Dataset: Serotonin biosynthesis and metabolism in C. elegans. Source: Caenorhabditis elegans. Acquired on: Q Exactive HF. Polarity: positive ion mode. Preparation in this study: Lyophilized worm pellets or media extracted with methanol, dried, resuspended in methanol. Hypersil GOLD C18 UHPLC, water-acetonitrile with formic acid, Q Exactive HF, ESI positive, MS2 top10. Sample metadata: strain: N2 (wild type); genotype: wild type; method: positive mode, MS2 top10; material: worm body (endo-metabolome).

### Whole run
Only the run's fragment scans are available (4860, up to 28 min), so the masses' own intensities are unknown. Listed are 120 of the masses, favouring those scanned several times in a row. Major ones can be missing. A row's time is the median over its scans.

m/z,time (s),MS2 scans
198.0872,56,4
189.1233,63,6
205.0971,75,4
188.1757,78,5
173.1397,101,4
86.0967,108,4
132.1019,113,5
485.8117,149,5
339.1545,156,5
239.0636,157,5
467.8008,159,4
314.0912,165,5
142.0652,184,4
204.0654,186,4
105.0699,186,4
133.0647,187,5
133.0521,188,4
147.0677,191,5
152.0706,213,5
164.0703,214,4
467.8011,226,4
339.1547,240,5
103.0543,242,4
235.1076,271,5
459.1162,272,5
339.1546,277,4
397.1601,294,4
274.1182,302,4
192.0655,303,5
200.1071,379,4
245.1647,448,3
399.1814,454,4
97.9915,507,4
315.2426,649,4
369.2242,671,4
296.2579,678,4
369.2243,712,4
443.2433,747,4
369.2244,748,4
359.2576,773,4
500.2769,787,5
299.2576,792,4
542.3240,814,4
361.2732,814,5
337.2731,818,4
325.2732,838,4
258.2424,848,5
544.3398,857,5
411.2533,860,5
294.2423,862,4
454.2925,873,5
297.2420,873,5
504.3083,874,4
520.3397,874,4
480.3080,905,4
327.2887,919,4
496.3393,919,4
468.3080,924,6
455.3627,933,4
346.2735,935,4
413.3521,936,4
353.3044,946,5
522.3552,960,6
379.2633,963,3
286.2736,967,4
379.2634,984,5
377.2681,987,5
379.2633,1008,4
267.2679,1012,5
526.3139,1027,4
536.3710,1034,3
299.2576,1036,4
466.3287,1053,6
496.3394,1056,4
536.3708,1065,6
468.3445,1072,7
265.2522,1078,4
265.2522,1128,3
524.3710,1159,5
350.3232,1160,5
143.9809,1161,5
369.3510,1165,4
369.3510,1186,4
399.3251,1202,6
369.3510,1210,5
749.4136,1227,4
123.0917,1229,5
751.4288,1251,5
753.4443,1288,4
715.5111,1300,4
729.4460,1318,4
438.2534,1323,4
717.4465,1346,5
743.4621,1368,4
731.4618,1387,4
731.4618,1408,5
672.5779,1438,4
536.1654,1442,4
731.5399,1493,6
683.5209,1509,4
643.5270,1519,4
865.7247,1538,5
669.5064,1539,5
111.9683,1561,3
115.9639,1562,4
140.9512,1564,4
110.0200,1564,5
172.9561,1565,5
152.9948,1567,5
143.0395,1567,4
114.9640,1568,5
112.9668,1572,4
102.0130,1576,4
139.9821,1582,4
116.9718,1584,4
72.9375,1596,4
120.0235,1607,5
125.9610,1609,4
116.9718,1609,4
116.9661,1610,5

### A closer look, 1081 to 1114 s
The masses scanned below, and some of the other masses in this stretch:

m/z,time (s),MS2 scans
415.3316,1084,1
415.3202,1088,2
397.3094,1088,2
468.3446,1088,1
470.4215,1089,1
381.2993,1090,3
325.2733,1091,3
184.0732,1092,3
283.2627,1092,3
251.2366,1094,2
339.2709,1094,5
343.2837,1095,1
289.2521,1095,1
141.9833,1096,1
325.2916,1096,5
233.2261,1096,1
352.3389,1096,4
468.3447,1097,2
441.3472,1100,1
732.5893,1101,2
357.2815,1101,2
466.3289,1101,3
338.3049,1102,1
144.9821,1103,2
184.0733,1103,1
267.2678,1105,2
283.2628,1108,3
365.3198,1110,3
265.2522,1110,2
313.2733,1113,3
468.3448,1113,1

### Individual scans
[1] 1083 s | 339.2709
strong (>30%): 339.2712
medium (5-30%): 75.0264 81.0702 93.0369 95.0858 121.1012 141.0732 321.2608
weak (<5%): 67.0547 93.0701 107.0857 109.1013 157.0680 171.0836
The ion is best explained as C21H39OS+.
Fragment ions: 339.2712 precursor | 321.2608 C21H37S+ (H2O lost) | 171.0836 C9H15OS+ | 157.0680 C8H13OS+ | 141.0732 C8H13S+ | 121.1012 C9H13+ | 109.1013 C8H13+ | 107.0857 C8H11+ | 95.0858 C7H11+ | 93.0701 C7H9+ | 93.0369 C3H9OS+ | 81.0702 C6H9+ | 75.0264 C3H7S+ | 67.0547 C5H7+

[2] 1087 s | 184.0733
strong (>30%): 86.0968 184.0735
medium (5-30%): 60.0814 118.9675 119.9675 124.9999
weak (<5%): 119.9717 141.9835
Composition C5H15NO4P+; not identified further. Confidence 1.00.
Fragment ions: 184.0735 precursor | 124.9999 C2H6O4P+ (C3H9N lost) | 86.0968 C5H12N+ (H3PO4 lost) | 60.0814 C3H10N+

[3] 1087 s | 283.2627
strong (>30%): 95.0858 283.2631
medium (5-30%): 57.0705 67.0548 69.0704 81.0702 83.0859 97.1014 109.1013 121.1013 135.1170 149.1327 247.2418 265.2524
C18H35O2+; most likely C18H34O2 as [M+H]+. No structure assigned. Confidence 0.80.
Fragment ions: 283.2631 precursor | 265.2524 C18H33O+ (H2O lost) | 247.2418 C18H31+ (2 H2O lost) | 149.1327 C11H17+ | 135.1170 C10H15+ | 121.1013 C9H13+ | 109.1013 C8H13+ | 97.1014 C7H13+ | 95.0858 C7H11+ | 83.0859 C6H11+ | 81.0702 C6H9+ | 69.0704 C5H9+ | 67.0548 C5H7+ | 57.0705 C4H9+

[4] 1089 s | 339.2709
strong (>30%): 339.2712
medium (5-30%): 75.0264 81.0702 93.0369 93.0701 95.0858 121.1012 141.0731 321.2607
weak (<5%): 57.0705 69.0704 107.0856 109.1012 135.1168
The ion is best explained as C21H39OS+.
Fragment ions: 339.2712 precursor | 321.2607 C21H37S+ (H2O lost) | 141.0731 C8H13S+ | 135.1168 C10H15+ | 121.1012 C9H13+ | 109.1012 C8H13+ | 107.0856 C8H11+ | 95.0858 C7H11+ | 93.0701 C7H9+ | 93.0369 C3H9OS+ | 81.0702 C6H9+ | 75.0264 C3H7S+ | 69.0704 C5H9+ | 57.0705 C4H9+

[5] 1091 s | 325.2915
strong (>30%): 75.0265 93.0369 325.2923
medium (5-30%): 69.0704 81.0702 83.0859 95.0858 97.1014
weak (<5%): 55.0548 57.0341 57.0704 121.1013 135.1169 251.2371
Fragments with one fitting formula: 97.1014 C7H13+, 95.0858 C7H11+, 83.0859 C6H11+, 81.0702 C6H9+, 69.0704 C5H9+. No formula scored well. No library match.

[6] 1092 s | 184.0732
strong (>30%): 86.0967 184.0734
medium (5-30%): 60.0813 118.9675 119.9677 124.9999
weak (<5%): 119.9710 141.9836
Composition C5H15NO4P+; not identified further. Possibly formed in the source. Confidence 1.00.
Fragment ions: 184.0734 precursor | 124.9999 C2H6O4P+ (C3H9N lost) | 86.0967 C5H12N+ (H3PO4 lost) | 60.0813 C3H10N+

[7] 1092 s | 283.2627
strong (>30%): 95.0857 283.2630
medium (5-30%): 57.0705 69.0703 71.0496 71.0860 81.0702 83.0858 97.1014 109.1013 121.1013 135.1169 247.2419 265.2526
C18H35O2+; most likely C18H34O2 as [M+H]+. No structure assigned. Confidence 0.80.
Fragment ions: 283.2630 precursor | 265.2526 C18H33O+ (H2O lost) | 247.2419 C18H31+ (2 H2O lost) | 135.1169 C10H15+ | 121.1013 C9H13+ | 109.1013 C8H13+ | 97.1014 C7H13+ | 95.0857 C7H11+ | 83.0858 C6H11+ | 81.0702 C6H9+ | 71.0860 C5H11+ | 71.0496 C4H7O+ | 69.0703 C5H9+ | 57.0705 C4H9+

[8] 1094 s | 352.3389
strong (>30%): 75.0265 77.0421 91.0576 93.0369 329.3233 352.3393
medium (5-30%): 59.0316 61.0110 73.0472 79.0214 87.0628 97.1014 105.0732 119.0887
Fragments with one fitting formula: 97.1014 C7H13+. No formula scored well. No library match.

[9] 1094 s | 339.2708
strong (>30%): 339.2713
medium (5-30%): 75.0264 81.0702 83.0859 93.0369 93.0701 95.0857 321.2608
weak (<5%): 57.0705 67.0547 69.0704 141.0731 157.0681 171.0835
Precursor ion composition C21H39OS+; no structure assigned.
Fragment ions: 339.2713 precursor | 321.2608 C21H37S+ (H2O lost) | 171.0835 C9H15OS+ | 157.0681 C8H13OS+ | 141.0731 C8H13S+ | 95.0857 C7H11+ | 93.0701 C7H9+ | 93.0369 C3H9OS+ | 83.0859 C6H11+ | 81.0702 C6H9+ | 75.0264 C3H7S+ | 69.0704 C5H9+ | 67.0547 C5H7+ | 57.0705 C4H9+

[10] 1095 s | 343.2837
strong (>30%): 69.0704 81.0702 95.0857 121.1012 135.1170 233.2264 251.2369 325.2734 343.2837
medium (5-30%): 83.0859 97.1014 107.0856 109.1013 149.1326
[M+H]+ of MG 17:1, C20H38O4. Confidence 0.95.
Fragment ions: 343.2837 precursor | 325.2734 C20H37O3+ (H2O lost) | 251.2369 C17H31O+ (C3H8O3 lost) | 233.2264 C17H29+ | 149.1326 C11H17+ | 135.1170 C10H15+ | 121.1012 C9H13+ | 109.1013 C8H13+ | 107.0856 C8H11+ | 97.1014 C7H13+ | 95.0857 C7H11+ | 83.0859 C6H11+ | 81.0702 C6H9+ | 69.0704 C5H9+

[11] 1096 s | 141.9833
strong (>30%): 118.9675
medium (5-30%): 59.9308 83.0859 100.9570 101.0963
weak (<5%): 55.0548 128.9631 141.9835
Reads as inorganic or metal-containing ion. Confidence 0.80.

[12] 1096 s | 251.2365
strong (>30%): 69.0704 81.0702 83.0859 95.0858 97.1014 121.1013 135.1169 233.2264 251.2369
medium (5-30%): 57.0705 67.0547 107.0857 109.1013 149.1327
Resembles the [M+H-H2O]+ spectrum of FA 18:1 (m/z 265.2526); the precursor differs by -CH2. Ion formula C17H31O+.
Fragment ions: 251.2369 precursor | 233.2264 C17H29+ (H2O lost) | 149.1327 C11H17+ | 135.1169 C10H15+ | 121.1013 C9H13+ | 109.1013 C8H13+ | 107.0857 C8H11+ | 97.1014 C7H13+ | 95.0858 C7H11+ | 83.0859 C6H11+ | 81.0702 C6H9+ | 69.0704 C5H9+ | 67.0547 C5H7+ | 57.0705 C4H9+

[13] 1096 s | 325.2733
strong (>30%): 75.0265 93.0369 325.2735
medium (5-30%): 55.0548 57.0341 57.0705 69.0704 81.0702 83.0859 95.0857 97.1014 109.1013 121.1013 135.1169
Elutes with scan 10, and the two masses fit one molecule, C20H38O4, as [M+H]+ there and [M+H-H2O]+ here. That would make the ion C20H37O3+.

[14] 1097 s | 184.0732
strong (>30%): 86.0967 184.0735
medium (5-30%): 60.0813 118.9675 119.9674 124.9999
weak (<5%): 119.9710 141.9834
Composition C5H15NO4P+; not identified further. Possibly formed in the source. Confidence 1.00.
Fragment ions: 184.0735 precursor | 124.9999 C2H6O4P+ (C3H9N lost) | 86.0967 C5H12N+ (H3PO4 lost) | 60.0813 C3H10N+

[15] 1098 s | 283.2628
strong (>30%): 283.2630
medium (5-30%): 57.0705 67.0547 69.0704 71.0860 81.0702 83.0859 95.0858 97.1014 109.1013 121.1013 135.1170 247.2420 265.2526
C18H35O2+; most likely C18H34O2 as [M+H]+. No structure assigned. Confidence 0.80.
Fragment ions: 283.2630 precursor | 265.2526 C18H33O+ (H2O lost) | 247.2420 C18H31+ (2 H2O lost) | 135.1170 C10H15+ | 121.1013 C9H13+ | 109.1013 C8H13+ | 97.1014 C7H13+ | 95.0858 C7H11+ | 83.0859 C6H11+ | 81.0702 C6H9+ | 71.0860 C5H11+ | 69.0704 C5H9+ | 67.0547 C5H7+ | 57.0705 C4H9+

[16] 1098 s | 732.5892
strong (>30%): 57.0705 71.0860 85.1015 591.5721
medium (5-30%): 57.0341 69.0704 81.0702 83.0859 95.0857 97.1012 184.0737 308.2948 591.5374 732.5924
Composition C41H83NO7P+; not identified further. Confidence 0.98. Class: Glycerophospholipids.
Fragment ions: 732.5924 precursor | 591.5721 C39H75O3+ | 591.5374 C38H71O4+ | 308.2948 C20H38NO+ | 184.0737 C5H15NO4P+ | 97.1012 C7H13+ | 95.0857 C7H11+ | 85.1015 C6H13+ | 83.0859 C6H11+ | 81.0702 C6H9+ | 71.0860 C5H11+ | 69.0704 C5H9+ | 57.0705 C4H9+ | 57.0341 C3H5O+

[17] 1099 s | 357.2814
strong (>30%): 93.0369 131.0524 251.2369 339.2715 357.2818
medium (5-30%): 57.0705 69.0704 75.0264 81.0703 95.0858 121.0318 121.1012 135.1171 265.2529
Ion C21H41O2S+; neutral C21H40O2S, RDBE 2; structure open.
Fragment ions: 357.2818 precursor | 339.2715 C21H39OS+ (H2O lost) | 265.2529 C18H33O+ (C3H8OS lost) | 251.2369 C17H31O+ | 135.1171 C10H15+ | 131.0524 C6H11OS+ | 121.1012 C9H13+ | 121.0318 C4H9O2S+ | 95.0858 C7H11+ | 93.0369 C3H9OS+ | 81.0703 C6H9+ | 75.0264 C3H7S+ | 69.0704 C5H9+ | 57.0705 C4H9+

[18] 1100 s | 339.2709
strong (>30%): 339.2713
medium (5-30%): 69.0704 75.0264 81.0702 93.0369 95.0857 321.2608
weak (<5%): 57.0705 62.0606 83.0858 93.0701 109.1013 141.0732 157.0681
Precursor ion composition C21H39OS+; no structure assigned.
Fragment ions: 339.2713 precursor | 321.2608 C21H37S+ (H2O lost) | 157.0681 C8H13OS+ | 141.0732 C8H13S+ | 109.1013 C8H13+ | 95.0857 C7H11+ | 93.0701 C7H9+ | 93.0369 C3H9OS+ | 83.0858 C6H11+ | 81.0702 C6H9+ | 75.0264 C3H7S+ | 69.0704 C5H9+ | 57.0705 C4H9+

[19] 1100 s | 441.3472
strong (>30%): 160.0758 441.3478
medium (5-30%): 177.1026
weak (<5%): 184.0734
Likely the lipid FA 18:1 amide of serotonin (C28H44N2O2, [M+H]+). Confidence 0.74.
Fragment ions: 441.3478 precursor | 177.1026 C10H13N2O+ | 160.0758 C10H10NO+

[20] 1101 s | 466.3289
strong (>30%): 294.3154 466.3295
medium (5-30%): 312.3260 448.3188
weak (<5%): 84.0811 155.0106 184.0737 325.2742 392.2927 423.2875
C23H49NO6P+; most likely C23H48NO6P as [M+H]+. No structure assigned. Confidence 0.96. Class: Glycerophospholipids.
Fragment ions: 466.3295 precursor | 448.3188 C23H47NO5P+ (H2O lost) | 392.2927 C20H43NO4P+ (C3H6O2 lost) | 312.3260 C20H42NO+ | 294.3154 C20H40N+ | 184.0737 C5H15NO4P+ | 155.0106 C3H8O5P+

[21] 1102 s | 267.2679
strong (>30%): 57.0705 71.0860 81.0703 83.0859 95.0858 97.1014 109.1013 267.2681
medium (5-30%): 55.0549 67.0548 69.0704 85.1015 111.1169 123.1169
Composition C18H35O+; not identified further. Confidence 1.00. Class: Fatty Acyls.
Fragment ions: 267.2681 precursor | 123.1169 C9H15+ | 111.1169 C8H15+ | 109.1013 C8H13+ | 97.1014 C7H13+ | 95.0858 C7H11+ | 85.1015 C6H13+ | 83.0859 C6H11+ | 81.0703 C6H9+ | 71.0860 C5H11+ | 69.0704 C5H9+ | 67.0548 C5H7+ | 57.0705 C4H9+ | 55.0549 C4H7+

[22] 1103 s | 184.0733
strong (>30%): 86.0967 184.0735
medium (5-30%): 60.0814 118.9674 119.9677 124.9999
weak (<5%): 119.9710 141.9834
Composition C5H15NO4P+; not identified further. Possibly formed in the source. Confidence 1.00.
Fragment ions: 184.0735 precursor | 124.9999 C2H6O4P+ (C3H9N lost) | 86.0967 C5H12N+ (H3PO4 lost) | 60.0814 C3H10N+

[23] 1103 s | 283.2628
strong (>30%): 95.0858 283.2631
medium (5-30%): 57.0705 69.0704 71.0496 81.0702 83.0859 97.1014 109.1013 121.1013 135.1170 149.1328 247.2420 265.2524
C18H35O2+; most likely C18H34O2 as [M+H]+. No structure assigned. Confidence 0.81.
Fragment ions: 283.2631 precursor | 265.2524 C18H33O+ (H2O lost) | 247.2420 C18H31+ (2 H2O lost) | 149.1328 C11H17+ | 135.1170 C10H15+ | 121.1013 C9H13+ | 109.1013 C8H13+ | 97.1014 C7H13+ | 95.0858 C7H11+ | 83.0859 C6H11+ | 81.0702 C6H9+ | 71.0496 C4H7O+ | 69.0704 C5H9+ | 57.0705 C4H9+

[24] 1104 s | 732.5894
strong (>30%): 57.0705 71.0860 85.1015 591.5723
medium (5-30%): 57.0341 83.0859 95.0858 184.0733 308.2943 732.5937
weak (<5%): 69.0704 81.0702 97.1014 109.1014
Composition C41H83NO7P+; not identified further. Confidence 0.98. Class: Glycerophospholipids.
Fragment ions: 732.5937 precursor | 591.5723 C39H75O3+ | 308.2943 C20H38NO+ | 184.0733 C5H15NO4P+ | 97.1014 C7H13+ | 95.0858 C7H11+ | 85.1015 C6H13+ | 83.0859 C6H11+ | 71.0860 C5H11+ | 69.0704 C5H9+ | 57.0705 C4H9+ | 57.0341 C3H5O+

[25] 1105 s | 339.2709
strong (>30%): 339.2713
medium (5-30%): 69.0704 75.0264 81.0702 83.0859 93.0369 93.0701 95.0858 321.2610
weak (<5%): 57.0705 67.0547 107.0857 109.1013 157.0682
Level 4: C21H39OS+.
Fragment ions: 339.2713 precursor | 321.2610 C21H37S+ (H2O lost) | 157.0682 C8H13OS+ | 109.1013 C8H13+ | 107.0857 C8H11+ | 95.0858 C7H11+ | 93.0701 C7H9+ | 93.0369 C3H9OS+ | 83.0859 C6H11+ | 81.0702 C6H9+ | 75.0264 C3H7S+ | 69.0704 C5H9+ | 67.0547 C5H7+ | 57.0705 C4H9+

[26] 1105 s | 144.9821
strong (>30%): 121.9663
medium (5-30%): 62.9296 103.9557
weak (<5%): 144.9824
Reads as inorganic or metal-containing ion. Confidence 0.80.

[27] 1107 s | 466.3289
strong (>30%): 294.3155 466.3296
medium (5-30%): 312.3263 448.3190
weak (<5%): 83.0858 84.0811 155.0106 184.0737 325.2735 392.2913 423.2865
C23H49NO6P+; most likely C23H48NO6P as [M+H]+. No structure assigned. Confidence 0.96. Class: Glycerophospholipids.
Fragment ions: 466.3296 precursor | 448.3190 C23H47NO5P+ (H2O lost) | 312.3263 C20H42NO+ | 294.3155 C20H40N+ | 155.0106 C3H8O5P+

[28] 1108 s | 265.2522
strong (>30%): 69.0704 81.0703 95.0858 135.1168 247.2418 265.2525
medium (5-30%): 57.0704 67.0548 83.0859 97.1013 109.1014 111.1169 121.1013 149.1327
Composition C18H33O+; not identified further. Confidence 1.00. Class: Fatty Acyls.
Fragment ions: 265.2525 precursor | 247.2418 C18H31+ (H2O lost) | 149.1327 C11H17+ | 135.1168 C10H15+ | 121.1013 C9H13+ | 111.1169 C8H15+ | 109.1014 C8H13+ | 97.1013 C7H13+ | 95.0858 C7H11+ | 83.0859 C6H11+ | 81.0703 C6H9+ | 69.0704 C5H9+ | 67.0548 C5H7+ | 57.0704 C4H9+

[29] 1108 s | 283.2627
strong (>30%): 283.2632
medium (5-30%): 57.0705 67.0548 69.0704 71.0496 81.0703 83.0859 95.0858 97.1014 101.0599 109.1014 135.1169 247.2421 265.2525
C18H35O2+; most likely C18H34O2 as [M+H]+. No structure assigned. Confidence 0.80.
Fragment ions: 283.2632 precursor | 265.2525 C18H33O+ (H2O lost) | 247.2421 C18H31+ (2 H2O lost) | 135.1169 C10H15+ | 109.1014 C8H13+ | 101.0599 C5H9O2+ | 97.1014 C7H13+ | 95.0858 C7H11+ | 83.0859 C6H11+ | 81.0703 C6H9+ | 71.0496 C4H7O+ | 69.0704 C5H9+ | 67.0548 C5H7+ | 57.0705 C4H9+

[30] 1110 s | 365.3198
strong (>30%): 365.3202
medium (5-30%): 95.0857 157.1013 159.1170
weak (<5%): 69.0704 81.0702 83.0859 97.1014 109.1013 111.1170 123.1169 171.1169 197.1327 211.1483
Ion formula probably C27H41+. Confidence 0.78.
Fragment ions: 365.3202 precursor | 211.1483 C16H19+ | 197.1327 C15H17+ | 171.1169 C13H15+ | 159.1170 C12H15+ | 157.1013 C12H13+ | 123.1169 C9H15+ | 111.1170 C8H15+ | 109.1013 C8H13+ | 97.1014 C7H13+ | 95.0857 C7H11+ | 83.0859 C6H11+ | 81.0702 C6H9+ | 69.0704 C5H9+

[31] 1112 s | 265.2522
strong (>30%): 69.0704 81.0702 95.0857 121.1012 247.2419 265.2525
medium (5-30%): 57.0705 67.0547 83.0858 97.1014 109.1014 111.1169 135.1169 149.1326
Composition C18H33O+; not identified further. Confidence 1.00. Class: Fatty Acyls.
Fragment ions: 265.2525 precursor | 247.2419 C18H31+ (H2O lost) | 149.1326 C11H17+ | 135.1169 C10H15+ | 121.1012 C9H13+ | 111.1169 C8H15+ | 109.1014 C8H13+ | 97.1014 C7H13+ | 95.0857 C7H11+ | 83.0858 C6H11+ | 81.0702 C6H9+ | 69.0704 C5H9+ | 67.0547 C5H7+ | 57.0705 C4H9+

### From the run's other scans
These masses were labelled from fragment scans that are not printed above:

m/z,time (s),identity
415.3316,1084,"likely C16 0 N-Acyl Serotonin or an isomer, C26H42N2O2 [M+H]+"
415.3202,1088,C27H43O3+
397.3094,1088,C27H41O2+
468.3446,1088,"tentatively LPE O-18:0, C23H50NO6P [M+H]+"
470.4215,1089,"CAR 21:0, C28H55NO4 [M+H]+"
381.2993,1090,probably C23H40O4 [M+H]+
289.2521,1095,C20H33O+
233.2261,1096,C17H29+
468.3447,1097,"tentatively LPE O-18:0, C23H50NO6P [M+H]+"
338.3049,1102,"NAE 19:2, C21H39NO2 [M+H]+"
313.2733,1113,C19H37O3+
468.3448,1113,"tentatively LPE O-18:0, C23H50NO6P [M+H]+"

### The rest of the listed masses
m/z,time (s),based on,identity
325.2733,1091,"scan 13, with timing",probably [M+H-H2O]+ of the molecule that gives 343.2837 (MG 17:1)
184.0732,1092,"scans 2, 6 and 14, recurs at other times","C5H15NO4P+ (perhaps background, or a peak's tail)"
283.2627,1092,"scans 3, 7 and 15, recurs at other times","probably C18H34O2 [M+H]+ (perhaps background, or a peak's tail)"
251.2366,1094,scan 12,C17H31O+
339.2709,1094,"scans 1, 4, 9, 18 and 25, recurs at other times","C21H39OS+ (perhaps background, or a peak's tail)"
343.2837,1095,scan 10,"MG 17:1, C20H38O4 [M+H]+"
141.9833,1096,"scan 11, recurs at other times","probably an inorganic or metal-containing ion (perhaps background, or a peak's tail)"
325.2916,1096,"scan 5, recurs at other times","no label (perhaps background, or a peak's tail)"
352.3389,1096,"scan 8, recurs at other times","no label (perhaps background, or a peak's tail)"
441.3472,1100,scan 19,"likely FA 18:1 amide of serotonin, C28H44N2O2 [M+H]+"
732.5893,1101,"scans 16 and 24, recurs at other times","C41H83NO7P+ (perhaps background, or a peak's tail)"
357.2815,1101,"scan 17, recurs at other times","C21H41O2S+ (perhaps background, or a peak's tail)"
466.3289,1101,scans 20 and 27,probably C23H48NO6P [M+H]+
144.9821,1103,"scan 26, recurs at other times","probably an inorganic or metal-containing ion (perhaps background, or a peak's tail)"
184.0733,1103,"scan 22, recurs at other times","C5H15NO4P+ (perhaps background, or a peak's tail)"
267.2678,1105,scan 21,C18H35O+
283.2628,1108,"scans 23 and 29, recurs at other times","probably C18H34O2 [M+H]+ (perhaps background, or a peak's tail)"
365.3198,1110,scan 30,tentatively C27H41+
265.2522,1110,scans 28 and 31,C18H33O+

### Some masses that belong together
- At 1095 s, 2 masses probably come from one molecule, MG 17:1 (C20H38O4): 343.2837 [M+H]+ and 325.2733 [M+H-H2O]+.